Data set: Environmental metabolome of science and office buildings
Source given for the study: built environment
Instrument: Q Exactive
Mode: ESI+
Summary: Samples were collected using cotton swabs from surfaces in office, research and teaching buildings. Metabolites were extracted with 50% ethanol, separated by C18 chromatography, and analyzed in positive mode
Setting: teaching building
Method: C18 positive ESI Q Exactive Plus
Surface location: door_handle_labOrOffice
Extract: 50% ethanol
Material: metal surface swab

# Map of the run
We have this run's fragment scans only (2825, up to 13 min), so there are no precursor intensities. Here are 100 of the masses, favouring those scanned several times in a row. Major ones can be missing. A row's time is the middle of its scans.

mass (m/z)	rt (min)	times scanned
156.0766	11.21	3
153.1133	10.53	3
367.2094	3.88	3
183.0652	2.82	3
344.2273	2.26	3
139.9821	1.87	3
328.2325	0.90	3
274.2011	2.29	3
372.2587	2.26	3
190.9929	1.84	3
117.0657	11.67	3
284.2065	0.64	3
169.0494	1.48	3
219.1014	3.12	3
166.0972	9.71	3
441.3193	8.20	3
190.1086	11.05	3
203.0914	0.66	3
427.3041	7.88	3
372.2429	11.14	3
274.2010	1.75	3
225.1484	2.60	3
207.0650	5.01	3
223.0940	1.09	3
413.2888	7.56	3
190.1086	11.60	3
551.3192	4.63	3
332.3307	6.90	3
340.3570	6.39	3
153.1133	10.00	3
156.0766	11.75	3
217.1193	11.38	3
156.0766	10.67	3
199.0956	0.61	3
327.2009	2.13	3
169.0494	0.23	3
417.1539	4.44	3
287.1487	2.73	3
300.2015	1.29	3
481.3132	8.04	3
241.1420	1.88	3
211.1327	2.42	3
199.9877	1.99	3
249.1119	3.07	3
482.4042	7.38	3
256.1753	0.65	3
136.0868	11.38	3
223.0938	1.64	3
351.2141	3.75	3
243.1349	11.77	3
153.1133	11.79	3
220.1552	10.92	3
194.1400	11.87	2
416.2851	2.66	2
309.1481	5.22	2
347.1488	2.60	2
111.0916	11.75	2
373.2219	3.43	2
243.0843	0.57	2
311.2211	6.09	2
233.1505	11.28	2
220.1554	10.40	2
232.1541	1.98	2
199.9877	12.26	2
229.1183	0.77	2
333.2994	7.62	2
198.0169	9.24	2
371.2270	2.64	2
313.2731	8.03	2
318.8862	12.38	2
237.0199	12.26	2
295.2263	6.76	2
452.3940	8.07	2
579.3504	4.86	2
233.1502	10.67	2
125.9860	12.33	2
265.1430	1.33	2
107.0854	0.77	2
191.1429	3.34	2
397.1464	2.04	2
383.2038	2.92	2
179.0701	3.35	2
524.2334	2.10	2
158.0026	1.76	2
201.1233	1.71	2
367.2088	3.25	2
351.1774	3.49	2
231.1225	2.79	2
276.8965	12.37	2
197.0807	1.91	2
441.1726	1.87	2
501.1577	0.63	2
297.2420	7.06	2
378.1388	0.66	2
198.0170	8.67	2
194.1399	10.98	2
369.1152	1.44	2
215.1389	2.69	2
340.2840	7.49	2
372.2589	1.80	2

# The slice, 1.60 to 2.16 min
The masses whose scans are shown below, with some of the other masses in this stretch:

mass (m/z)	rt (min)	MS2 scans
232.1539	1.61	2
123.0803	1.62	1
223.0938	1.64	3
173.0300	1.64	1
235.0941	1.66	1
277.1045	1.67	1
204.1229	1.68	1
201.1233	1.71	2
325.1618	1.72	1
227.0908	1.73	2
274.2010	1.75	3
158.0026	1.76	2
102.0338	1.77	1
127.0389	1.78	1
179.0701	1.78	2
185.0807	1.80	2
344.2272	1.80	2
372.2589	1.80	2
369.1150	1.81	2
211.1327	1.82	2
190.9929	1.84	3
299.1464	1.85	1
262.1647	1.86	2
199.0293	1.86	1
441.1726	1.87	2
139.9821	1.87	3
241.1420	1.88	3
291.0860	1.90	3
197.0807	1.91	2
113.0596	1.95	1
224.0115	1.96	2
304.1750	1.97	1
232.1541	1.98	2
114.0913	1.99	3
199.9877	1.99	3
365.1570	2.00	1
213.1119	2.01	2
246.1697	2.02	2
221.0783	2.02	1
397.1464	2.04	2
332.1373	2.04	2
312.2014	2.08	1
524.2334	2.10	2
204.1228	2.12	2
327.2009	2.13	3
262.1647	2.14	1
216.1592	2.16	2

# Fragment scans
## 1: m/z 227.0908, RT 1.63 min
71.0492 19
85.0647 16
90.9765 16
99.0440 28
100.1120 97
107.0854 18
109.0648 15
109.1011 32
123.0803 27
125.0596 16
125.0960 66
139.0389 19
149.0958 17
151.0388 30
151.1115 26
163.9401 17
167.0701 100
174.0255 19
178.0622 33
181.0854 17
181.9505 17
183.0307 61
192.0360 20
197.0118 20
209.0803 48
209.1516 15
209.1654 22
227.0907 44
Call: Ion C11H15O5+, likely [M+H]+ of C11H14O5; structure open.
Assigned peaks:
- 227.0907 = C11H15O5+ (precursor)
- 209.0803 = C11H13O4+ (H2O lost)
- 181.0854 = C10H13O3+ (CH2O2 lost)
- 178.0622 = C10H10O3+•
- 167.0701 = C9H11O3+ (C2H4O2 lost)
- 151.0388 = C8H7O3+ (C3H8O2 lost)
- 149.0958 = C10H13O+ (CH2O4 lost)
- 139.0389 = C7H7O3+ (C4H8O2 lost)
- 125.0960 = C8H13O+ (C3H2O4 lost)
- 125.0596 = C7H9O2+ (C4H6O3 lost)
- 123.0803 = C8H11O+ (C3H4O4 lost)
- 109.1011 = C8H13+ (C3H2O5 lost)
- 109.0648 = C7H9O+ (C4H6O4 lost)
- 107.0854 = C8H11+ (C3H4O5 lost)
- 99.0440 = C5H7O2+ (C6H8O3 lost)
- 85.0647 = C5H9O+ (C6H6O4 lost)
- 71.0492 = C4H7O+ (C7H8O4 lost)

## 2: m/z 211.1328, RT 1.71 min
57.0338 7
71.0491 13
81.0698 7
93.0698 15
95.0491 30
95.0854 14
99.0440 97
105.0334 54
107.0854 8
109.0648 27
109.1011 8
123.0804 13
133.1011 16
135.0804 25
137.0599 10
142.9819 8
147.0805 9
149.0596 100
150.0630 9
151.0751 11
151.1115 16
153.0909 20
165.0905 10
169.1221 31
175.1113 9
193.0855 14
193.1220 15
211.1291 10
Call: Ion formula C12H19O3+; adduct and structure open.
Assigned peaks:
- 193.1220 = C12H17O2+ (H2O lost)
- 175.1113 = C12H15O+ (2 H2O lost)
- 169.1221 = C10H17O2+ (C2H2O lost)
- 165.0905 = C10H13O2+ (C2H6O lost)
- 153.0909 = C9H13O2+ (C3H6O lost)
- 151.1115 = C10H15O+ (C2H4O2 lost)
- 151.0751 = C9H11O2+ (C3H8O lost)
- 149.0596 = C9H9O2+
- 147.0805 = C10H11O+
- 137.0599 = C8H9O2+ (C4H10O lost)
- 135.0804 = C9H11O+ (C3H8O2 lost)
- 133.1011 = C10H13+ (C2H6O3 lost)
- 123.0804 = C8H11O+ (C4H8O2 lost)
- 109.1011 = C8H13+ (C4H6O3 lost)
- 109.0648 = C7H9O+ (C5H10O2 lost)
- 107.0854 = C8H11+ (C4H8O3 lost)
- 105.0334 = C7H5O+
- 99.0440 = C5H7O2+ (C7H12O lost)
- 95.0854 = C7H11+ (C5H8O3 lost)
- 95.0491 = C6H7O+ (C6H12O2 lost)
- 93.0698 = C7H9+ (C5H10O3 lost)
- 81.0698 = C6H9+ (C6H10O3 lost)
- 71.0491 = C4H7O+ (C8H12O2 lost)
- 57.0338 = C3H5O+ (C9H14O2 lost)

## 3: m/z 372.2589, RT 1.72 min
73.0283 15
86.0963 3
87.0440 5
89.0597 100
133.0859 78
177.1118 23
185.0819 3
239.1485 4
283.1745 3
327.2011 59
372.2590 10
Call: Ion C16H38NO8+, likely [M+NH4]+ of C16H34O8; structure open. Class: Organooxygen compounds.
Structure candidates for C16H34O8 [M+NH4]+, most likely first:
- 20% CCOCCOCCOCCOCCOCCOCCOCCO
- 80% something else
Assigned peaks:
- 372.2590 = C16H38NO8+ (precursor)
- 327.2011 = C14H31O8+ (C2H7N lost)
- 177.1118 = C8H17O4+
- 133.0859 = C6H13O3+
- 89.0597 = C4H9O2+
- 87.0440 = C4H7O2+
- 73.0283 = C3H5O2+

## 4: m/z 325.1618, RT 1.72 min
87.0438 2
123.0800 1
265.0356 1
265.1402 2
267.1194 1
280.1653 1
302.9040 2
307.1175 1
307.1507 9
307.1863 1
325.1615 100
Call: Ion C15H26NaO6+, likely [M+Na]+ of C15H26O6; structure open.
Assigned peaks:
- 325.1615 = C15H26NaO6+ (precursor)
- 307.1507 = C15H24NaO5+ (H2O lost)
- 267.1194 = C12H20NaO5+ (C3H6O lost)
- 265.1402 = C13H22NaO4+ (C2H4O2 lost)
- 123.0800 = C8H11O+
- 87.0438 = C4H7O2+

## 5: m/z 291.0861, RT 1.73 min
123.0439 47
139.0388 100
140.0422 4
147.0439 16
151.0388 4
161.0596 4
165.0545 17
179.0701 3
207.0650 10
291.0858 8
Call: C15H14O6, seen as [M+H]+. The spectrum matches epicatechin, Oc1cc(O)c2c(c1)OC(c1ccc(O)c(O)c1)C(O)C2 (MSI level 2). Ambiguous: 3`,4,4`,5,7-Pentahydroxyflavan (Oc1cc(O)c2c(c1)OC(c1ccc(O)c(O)c1)CC2O) fits too. (Phenylpropanoids and polyketides > Flavonoids).
Assigned peaks:
- 291.0858 = C15H15O6+ (precursor)
- 207.0650 = C11H11O4+ (C4H4O2 lost)
- 179.0701 = C10H11O3+ (C5H4O3 lost)
- 165.0545 = C9H9O3+ (C6H6O3 lost)
- 161.0596 = C10H9O2+ (C5H6O4 lost)
- 151.0388 = C8H7O3+ (C7H8O3 lost)
- 147.0439 = C9H7O2+ (C6H8O4 lost)
- 139.0388 = C7H7O3+ (C8H8O3 lost)
- 123.0439 = C7H7O2+ (C8H8O4 lost)

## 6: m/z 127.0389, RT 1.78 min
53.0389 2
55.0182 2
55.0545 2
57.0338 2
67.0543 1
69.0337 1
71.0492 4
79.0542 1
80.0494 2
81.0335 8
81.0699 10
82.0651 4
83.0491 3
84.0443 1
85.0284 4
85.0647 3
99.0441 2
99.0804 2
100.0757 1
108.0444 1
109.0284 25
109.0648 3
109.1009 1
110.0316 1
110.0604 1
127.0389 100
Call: Ion formula C6H7O3+; adduct and structure open.
Assigned peaks:
- 127.0389 = C6H7O3+ (precursor)
- 109.0284 = C6H5O2+ (H2O lost)
- 99.0441 = C5H7O2+ (CO lost)
- 85.0284 = C4H5O2+ (C2H2O lost)
- 83.0491 = C5H7O+ (CO2 lost)
- 81.0335 = C5H5O+ (CH2O2 lost)
- 71.0492 = C4H7O+ (C2O2 lost)
- 57.0338 = C3H5O+ (C3H2O2 lost)
- 55.0545 = C4H7+ (C2O3 lost)
- 55.0182 = C3H3O+ (C3H4O2 lost)
- 53.0389 = C4H5+ (C2H2O3 lost)

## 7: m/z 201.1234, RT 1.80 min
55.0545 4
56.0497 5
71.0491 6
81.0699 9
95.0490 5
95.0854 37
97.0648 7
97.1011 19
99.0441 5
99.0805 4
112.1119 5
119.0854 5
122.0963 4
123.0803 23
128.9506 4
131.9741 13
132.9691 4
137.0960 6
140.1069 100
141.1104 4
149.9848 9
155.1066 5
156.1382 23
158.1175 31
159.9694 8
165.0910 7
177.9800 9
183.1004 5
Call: Ion formula C9H17N2O3+; adduct and structure open.
Assigned peaks:
- 158.1175 = C8H16NO2+ (HNCO lost)
- 140.1069 = C8H14NO+ (CH3NO2 lost)
- 123.0803 = C8H11O+ (CH6N2O2 lost)
- 122.0963 = C8H12N+ (CH5NO3 lost)
- 112.1119 = C7H14N+ (C2H3NO3 lost)
- 99.0805 = C6H11O+ (C3H6N2O2 lost)
- 99.0441 = C5H7O2+ (C4H10N2O lost)
- 97.1011 = C7H13+ (C2H4N2O3 lost)
- 97.0648 = C6H9O+ (C3H8N2O2 lost)
- 95.0854 = C7H11+ (C2H6N2O3 lost)
- 95.0490 = C6H7O+ (C3H10N2O2 lost)
- 81.0699 = C6H9+ (C3H8N2O3 lost)
- 71.0491 = C4H7O+ (C5H10N2O2 lost)
- 56.0497 = C3H6N+ (C6H11NO3 lost)
- 55.0545 = C4H7+ (C5H10N2O3 lost)

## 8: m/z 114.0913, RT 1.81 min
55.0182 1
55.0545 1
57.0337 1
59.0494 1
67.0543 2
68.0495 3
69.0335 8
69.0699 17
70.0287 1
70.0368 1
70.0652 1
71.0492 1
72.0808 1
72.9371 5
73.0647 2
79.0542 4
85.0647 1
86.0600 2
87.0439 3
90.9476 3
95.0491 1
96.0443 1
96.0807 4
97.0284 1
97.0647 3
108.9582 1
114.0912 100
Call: Ion formula C6H12NO+; adduct and structure open.
Assigned peaks:
- 114.0912 = C6H12NO+ (precursor)
- 97.0647 = C6H9O+ (NH3 lost)
- 96.0807 = C6H10N+ (H2O lost)
- 86.0600 = C4H8NO+ (C2H4 lost)
- 79.0542 = C6H7+ (H2O + NH3 lost)
- 73.0647 = C4H9O+ (C2H3N lost)
- 72.0808 = C4H10N+ (C2H2O lost)
- 71.0492 = C4H7O+ (C2H5N lost)
- 70.0652 = C4H8N+ (C2H4O lost)
- 69.0699 = C5H9+ (CH3NO lost)
- 69.0335 = C4H5O+ (C2H7N lost)
- 68.0495 = C4H6N+ (C2H6O lost)
- 67.0543 = C5H7+ (CH5NO lost)
- 59.0494 = C3H7O+ (C3H5N lost)
- 57.0337 = C3H5O+ (C3H7N lost)
- 55.0545 = C4H7+ (C2H5NO lost)
- 55.0182 = C3H3O+ (C3H9N lost)

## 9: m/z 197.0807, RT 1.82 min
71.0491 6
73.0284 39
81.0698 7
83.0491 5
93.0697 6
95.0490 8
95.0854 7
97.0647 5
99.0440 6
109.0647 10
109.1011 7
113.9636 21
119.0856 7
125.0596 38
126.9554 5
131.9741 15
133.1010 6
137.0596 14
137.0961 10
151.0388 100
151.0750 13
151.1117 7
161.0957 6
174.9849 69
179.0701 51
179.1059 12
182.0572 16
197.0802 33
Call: Ion C10H13O4+, likely [M+H]+ of C10H12O4; structure open.
Structure candidates for C10H12O4 [M+H]+, most likely first:
- 20% beta-Hydroxypropiovanillone, COc1cc(C(=O)CCO)ccc1O
- 80% something else
Assigned peaks:
- 197.0802 = C10H13O4+ (precursor)
- 182.0572 = C9H10O4+•
- 179.0701 = C10H11O3+ (H2O lost)
- 151.0750 = C9H11O2+ (CH2O2 lost)
- 151.0388 = C8H7O3+ (C2H6O lost)
- 137.0596 = C8H9O2+ (C2H4O2 lost)
- 125.0596 = C7H9O2+ (C3H4O2 lost)
- 119.0856 = C9H11+ (CH2O4 lost)
- 109.1011 = C8H13+ (C2O4 lost)
- 109.0647 = C7H9O+ (C3H4O3 lost)
- 99.0440 = C5H7O2+ (C5H6O2 lost)
- 97.0647 = C6H9O+ (C4H4O3 lost)
- 95.0854 = C7H11+ (C3H2O4 lost)
- 95.0490 = C6H7O+ (C4H6O3 lost)
- 93.0697 = C7H9+ (C3H4O4 lost)
- 83.0491 = C5H7O+ (C5H6O3 lost)
- 81.0698 = C6H9+ (C4H4O4 lost)
- 73.0284 = C3H5O2+ (C7H8O2 lost)
- 71.0491 = C4H7O+ (C6H6O3 lost)

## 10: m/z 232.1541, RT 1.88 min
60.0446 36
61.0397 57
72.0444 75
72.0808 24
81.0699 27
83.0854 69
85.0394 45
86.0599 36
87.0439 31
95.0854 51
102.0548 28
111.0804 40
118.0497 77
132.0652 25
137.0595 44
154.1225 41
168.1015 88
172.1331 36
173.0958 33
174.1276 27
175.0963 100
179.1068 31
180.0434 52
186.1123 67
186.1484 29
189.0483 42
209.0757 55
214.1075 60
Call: Ion formula C11H22NO4+; adduct and structure open.
Assigned peaks:
- 186.1484 = C10H20NO2+ (CH2O2 lost)
- 186.1123 = C9H16NO3+ (C2H6O lost)
- 179.1068 = C11H15O2+ (2 H2O + NH3 lost)
- 175.0963 = C8H15O4+ (C3H7N lost)
- 172.1331 = C9H18NO2+ (C2H4O2 lost)
- 168.1015 = C9H14NO2+
- 154.1225 = C9H16NO+ (C2H6O3 lost)
- 137.0595 = C8H9O2+
- 132.0652 = C5H10NO3+ (C6H12O lost)
- 118.0497 = C4H8NO3+ (C7H14O lost)
- 111.0804 = C7H11O+ (C4H11NO3 lost)
- 102.0548 = C4H8NO2+ (C7H14O2 lost)
- 95.0854 = C7H11+ (C4H11NO4 lost)
- 87.0439 = C4H7O2+ (C7H15NO2 lost)
- 86.0599 = C4H8NO+ (C7H14O3 lost)
- 83.0854 = C6H11+ (C5H11NO4 lost)
- 81.0699 = C6H9+ (C5H13NO4 lost)
- 72.0808 = C4H10N+ (C7H12O4 lost)
- 72.0444 = C3H6NO+ (C8H16O3 lost)
- 60.0446 = C2H6NO+ (C9H16O3 lost)

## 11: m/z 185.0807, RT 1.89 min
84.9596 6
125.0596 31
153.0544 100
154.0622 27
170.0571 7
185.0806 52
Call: 3,4,5-Trimethoxyphenol, C9H12O4, [M+H]+, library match (level 2). SMILES c1(OC)cc(O)cc(OC)c1OC.
Assigned peaks:
- 185.0806 = C9H13O4+ (precursor)
- 154.0622 = C8H10O3+•
- 153.0544 = C8H9O3+ (CH4O lost)
- 125.0596 = C7H9O2+ (C2H4O2 lost)

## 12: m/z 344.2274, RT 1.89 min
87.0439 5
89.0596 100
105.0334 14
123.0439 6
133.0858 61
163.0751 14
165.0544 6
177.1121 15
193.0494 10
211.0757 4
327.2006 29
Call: Best structure, with high confidence: heptaethylene glycol, OCCOCCOCCOCCOCCOCCOCCO (C14H30O8, [M+NH4]+). Class: Organooxygen compounds.
Structure candidates for C14H30O8 [M+NH4]+, most likely first:
- 93% heptaethylene glycol, OCCOCCOCCOCCOCCOCCOCCO
- 7% something else
Assigned peaks:
- 327.2006 = C14H31O8+ (NH3 lost)
- 177.1121 = C8H17O4+
- 165.0544 = C9H9O3+
- 163.0751 = C10H11O2+
- 133.0858 = C6H13O3+
- 123.0439 = C7H7O2+
- 105.0334 = C7H5O+
- 89.0596 = C4H9O2+
- 87.0439 = C4H7O2+

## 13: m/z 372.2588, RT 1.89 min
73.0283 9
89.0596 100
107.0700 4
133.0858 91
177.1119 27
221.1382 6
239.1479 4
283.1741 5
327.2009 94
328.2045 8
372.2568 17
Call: Ion C16H38NO8+, likely [M+NH4]+ of C16H34O8; structure open. Class: Organooxygen compounds.
Structure candidates for C16H34O8 [M+NH4]+, most likely first:
- 20% CCOCCOCCOCCOCCOCCOCCOCCO
- 80% something else
Assigned peaks:
- 372.2568 = C16H38NO8+ (precursor)
- 327.2009 = C14H31O8+ (C2H7N lost)
- 283.1741 = C12H27O7+ (C4H11NO lost)
- 177.1119 = C8H17O4+
- 133.0858 = C6H13O3+
- 107.0700 = C4H11O3+
- 89.0596 = C4H9O2+
- 73.0283 = C3H5O2+

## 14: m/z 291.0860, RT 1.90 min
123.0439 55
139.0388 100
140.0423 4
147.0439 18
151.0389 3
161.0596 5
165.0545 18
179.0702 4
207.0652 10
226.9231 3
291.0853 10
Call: [M+H]+ of epicatechin (C15H14O6); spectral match. Oc1cc(O)c2c(c1)OC(c1ccc(O)c(O)c1)C(O)C2 The isomer 3`,4,4`,5,7-Pentahydroxyflavan (Oc1cc(O)c2c(c1)OC(c1ccc(O)c(O)c1)CC2O) fits about as well.
Assigned peaks:
- 291.0853 = C15H15O6+ (precursor)
- 207.0652 = C11H11O4+ (C4H4O2 lost)
- 179.0702 = C10H11O3+ (C5H4O3 lost)
- 165.0545 = C9H9O3+ (C6H6O3 lost)
- 161.0596 = C10H9O2+ (C5H6O4 lost)
- 151.0389 = C8H7O3+ (C7H8O3 lost)
- 147.0439 = C9H7O2+ (C6H8O4 lost)
- 139.0388 = C7H7O3+ (C8H8O3 lost)
- 123.0439 = C7H7O2+ (C8H8O4 lost)

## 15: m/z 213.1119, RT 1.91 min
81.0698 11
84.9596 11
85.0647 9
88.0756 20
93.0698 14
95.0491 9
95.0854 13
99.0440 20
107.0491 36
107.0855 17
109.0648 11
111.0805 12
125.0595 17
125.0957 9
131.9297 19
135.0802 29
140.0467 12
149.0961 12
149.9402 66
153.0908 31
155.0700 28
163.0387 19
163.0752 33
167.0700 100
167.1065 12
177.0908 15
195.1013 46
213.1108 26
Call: Ion C11H17O4+, likely [M+H]+ of C11H16O4; structure open.
Assigned peaks:
- 213.1108 = C11H17O4+ (precursor)
- 195.1013 = C11H15O3+ (H2O lost)
- 177.0908 = C11H13O2+ (2 H2O lost)
- 167.1065 = C10H15O2+ (CH2O2 lost)
- 167.0700 = C9H11O3+ (C2H6O lost)
- 163.0752 = C10H11O2+
- 155.0700 = C8H11O3+ (C3H6O lost)
- 153.0908 = C9H13O2+ (C2H4O2 lost)
- 149.0961 = C10H13O+ (CH2O2 + H2O lost)
- 140.0467 = C7H8O3+•
- 135.0802 = C9H11O+ (C2H6O3 lost)
- 125.0957 = C8H13O+ (C3H4O3 lost)
- 125.0595 = C7H9O2+ (C4H8O2 lost)
- 111.0805 = C7H11O+ (C4H6O3 lost)
- 109.0648 = C7H9O+ (C4H8O3 lost)
- 107.0855 = C8H11+ (C3H6O4 lost)
- 107.0491 = C7H7O+ (C4H10O3 lost)
- 99.0440 = C5H7O2+ (C6H10O2 lost)
- 95.0854 = C7H11+ (C4H6O4 lost)
- 95.0491 = C6H7O+ (C5H10O3 lost)
- 93.0698 = C7H9+ (C4H8O4 lost)
- 85.0647 = C5H9O+ (C6H8O3 lost)
- 81.0698 = C6H9+ (C5H8O4 lost)

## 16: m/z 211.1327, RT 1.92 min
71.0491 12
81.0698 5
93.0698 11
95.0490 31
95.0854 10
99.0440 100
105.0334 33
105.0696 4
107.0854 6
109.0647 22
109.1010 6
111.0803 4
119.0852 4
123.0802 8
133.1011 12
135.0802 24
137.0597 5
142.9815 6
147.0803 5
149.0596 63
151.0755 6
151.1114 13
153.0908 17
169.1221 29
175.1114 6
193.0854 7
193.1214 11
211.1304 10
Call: Ion formula C12H19O3+; adduct and structure open.
Assigned peaks:
- 211.1304 = C12H19O3+ (precursor)
- 193.1214 = C12H17O2+ (H2O lost)
- 175.1114 = C12H15O+ (2 H2O lost)
- 169.1221 = C10H17O2+ (C2H2O lost)
- 153.0908 = C9H13O2+ (C3H6O lost)
- 151.1114 = C10H15O+ (C2H4O2 lost)
- 151.0755 = C9H11O2+ (C3H8O lost)
- 149.0596 = C9H9O2+
- 147.0803 = C10H11O+
- 137.0597 = C8H9O2+ (C4H10O lost)
- 135.0802 = C9H11O+ (C3H8O2 lost)
- 133.1011 = C10H13+ (C2H6O3 lost)
- 123.0802 = C8H11O+ (C4H8O2 lost)
- 119.0852 = C9H11+ (C3H8O3 lost)
- 111.0803 = C7H11O+ (C5H8O2 lost)
- 109.1010 = C8H13+ (C4H6O3 lost)
- 109.0647 = C7H9O+ (C5H10O2 lost)
- 107.0854 = C8H11+ (C4H8O3 lost)
- 105.0696 = C8H9+ (C4H10O3 lost)
- 105.0334 = C7H5O+
- 99.0440 = C5H7O2+ (C7H12O lost)
- 95.0854 = C7H11+ (C5H8O3 lost)
- 95.0490 = C6H7O+ (C6H12O2 lost)
- 93.0698 = C7H9+ (C5H10O3 lost)
- 81.0698 = C6H9+ (C6H10O3 lost)
- 71.0491 = C4H7O+ (C8H12O2 lost)

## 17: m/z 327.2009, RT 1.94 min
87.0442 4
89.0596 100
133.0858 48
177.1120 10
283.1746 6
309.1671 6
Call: Ion formula C14H31O8+; adduct and structure open. Class: Organooxygen compounds.
Assigned peaks:
- 283.1746 = C12H27O7+ (C2H4O lost)
- 177.1120 = C8H17O4+ (C6H14O4 lost)
- 133.0858 = C6H13O3+ (C8H18O5 lost)
- 89.0596 = C4H9O2+

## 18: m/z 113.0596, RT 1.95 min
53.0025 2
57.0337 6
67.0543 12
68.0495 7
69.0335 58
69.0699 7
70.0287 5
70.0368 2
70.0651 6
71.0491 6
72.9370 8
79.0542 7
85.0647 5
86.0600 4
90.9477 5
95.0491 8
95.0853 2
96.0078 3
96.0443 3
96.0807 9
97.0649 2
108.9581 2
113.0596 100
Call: Ion formula C6H9O2+; adduct and structure open. Possibly formed in the source.
Assigned peaks:
- 113.0596 = C6H9O2+ (precursor)
- 95.0491 = C6H7O+ (H2O lost)
- 85.0647 = C5H9O+ (CO lost)
- 71.0491 = C4H7O+ (C2H2O lost)
- 69.0699 = C5H9+ (CO2 lost)
- 69.0335 = C4H5O+ (C2H4O lost)
- 67.0543 = C5H7+ (CH2O2 lost)
- 57.0337 = C3H5O+ (C3H4O lost)

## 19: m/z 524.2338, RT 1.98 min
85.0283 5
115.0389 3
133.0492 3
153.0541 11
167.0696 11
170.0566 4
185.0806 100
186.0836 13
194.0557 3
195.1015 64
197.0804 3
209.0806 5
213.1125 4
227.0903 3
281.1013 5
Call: Ion C22H38NO13+, likely [M+NH4]+ of C22H34O13; structure open. Class: Organooxygen compounds.
Assigned peaks:
- 281.1013 = C14H17O6+
- 209.0806 = C11H13O4+
- 195.1015 = C11H15O3+
- 185.0806 = C9H13O4+
- 167.0696 = C9H11O3+
- 153.0541 = C8H9O3+
- 85.0283 = C4H5O2+

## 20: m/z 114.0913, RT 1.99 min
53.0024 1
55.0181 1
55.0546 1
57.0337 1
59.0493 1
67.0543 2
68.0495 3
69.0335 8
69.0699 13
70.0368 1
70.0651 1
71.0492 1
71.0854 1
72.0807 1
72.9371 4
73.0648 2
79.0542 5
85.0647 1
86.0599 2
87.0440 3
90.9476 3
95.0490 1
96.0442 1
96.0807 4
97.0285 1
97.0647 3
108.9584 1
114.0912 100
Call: Ion formula C6H12NO+; adduct and structure open.
Assigned peaks:
- 114.0912 = C6H12NO+ (precursor)
- 97.0647 = C6H9O+ (NH3 lost)
- 96.0807 = C6H10N+ (H2O lost)
- 86.0599 = C4H8NO+ (C2H4 lost)
- 85.0647 = C5H9O+ (CH3N lost)
- 79.0542 = C6H7+ (H2O + NH3 lost)
- 73.0648 = C4H9O+ (C2H3N lost)
- 72.0807 = C4H10N+ (C2H2O lost)
- 71.0492 = C4H7O+ (C2H5N lost)
- 70.0651 = C4H8N+ (C2H4O lost)
- 69.0699 = C5H9+ (CH3NO lost)
- 69.0335 = C4H5O+ (C2H7N lost)
- 68.0495 = C4H6N+ (C2H6O lost)
- 67.0543 = C5H7+ (CH5NO lost)
- 59.0493 = C3H7O+ (C3H5N lost)
- 57.0337 = C3H5O+ (C3H7N lost)
- 55.0546 = C4H7+ (C2H5NO lost)
- 55.0181 = C3H3O+ (C3H9N lost)

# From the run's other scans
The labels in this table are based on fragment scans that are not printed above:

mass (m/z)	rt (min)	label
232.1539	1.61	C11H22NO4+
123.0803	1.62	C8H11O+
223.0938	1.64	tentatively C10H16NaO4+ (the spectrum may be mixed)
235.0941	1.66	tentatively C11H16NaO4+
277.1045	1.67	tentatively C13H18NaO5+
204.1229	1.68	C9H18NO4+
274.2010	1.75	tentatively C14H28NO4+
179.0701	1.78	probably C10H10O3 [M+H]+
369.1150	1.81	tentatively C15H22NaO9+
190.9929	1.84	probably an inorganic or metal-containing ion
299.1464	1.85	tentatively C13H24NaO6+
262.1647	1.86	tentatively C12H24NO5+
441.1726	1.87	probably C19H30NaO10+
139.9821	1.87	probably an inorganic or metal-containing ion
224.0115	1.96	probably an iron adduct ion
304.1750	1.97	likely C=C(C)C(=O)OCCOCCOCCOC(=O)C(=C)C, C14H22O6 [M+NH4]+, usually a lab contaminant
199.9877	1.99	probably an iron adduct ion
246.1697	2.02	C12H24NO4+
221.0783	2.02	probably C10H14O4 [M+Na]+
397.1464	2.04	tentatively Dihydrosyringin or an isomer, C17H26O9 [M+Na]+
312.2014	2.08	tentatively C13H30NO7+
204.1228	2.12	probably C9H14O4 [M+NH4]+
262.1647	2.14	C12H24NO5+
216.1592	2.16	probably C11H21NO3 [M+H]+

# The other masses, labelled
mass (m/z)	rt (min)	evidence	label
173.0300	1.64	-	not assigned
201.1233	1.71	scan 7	C9H17N2O3+
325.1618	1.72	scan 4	probably C15H26O6 [M+Na]+
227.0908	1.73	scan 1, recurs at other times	probably C11H14O5 [M+H]+ (perhaps background, or a peak's tail)
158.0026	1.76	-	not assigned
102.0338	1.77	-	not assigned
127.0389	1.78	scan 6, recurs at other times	C6H7O3+ (perhaps background, or a peak's tail)
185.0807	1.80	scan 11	putatively 3,4,5-Trimethoxyphenol, C9H12O4 [M+H]+
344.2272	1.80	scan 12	heptaethylene glycol, C14H30O8 [M+NH4]+, usually a lab contaminant
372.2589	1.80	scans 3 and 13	probably C16H34O8 [M+NH4]+
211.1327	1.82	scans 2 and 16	C12H19O3+
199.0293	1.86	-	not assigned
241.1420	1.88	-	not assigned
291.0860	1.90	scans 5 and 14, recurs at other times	putatively epicatechin or an isomer, C15H14O6 [M+H]+ (perhaps background, or a peak's tail)
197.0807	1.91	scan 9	probably C10H12O4 [M+H]+
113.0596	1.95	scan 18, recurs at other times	C6H9O2+ (perhaps background, or a peak's tail)
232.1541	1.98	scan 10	C11H22NO4+
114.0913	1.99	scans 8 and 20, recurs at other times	C6H12NO+ (perhaps background, or a peak's tail)
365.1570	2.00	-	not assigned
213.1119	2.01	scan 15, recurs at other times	probably C11H16O4 [M+H]+ (perhaps background, or a peak's tail)
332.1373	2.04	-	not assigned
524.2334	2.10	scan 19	probably C22H34O13 [M+NH4]+
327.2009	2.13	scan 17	C14H31O8+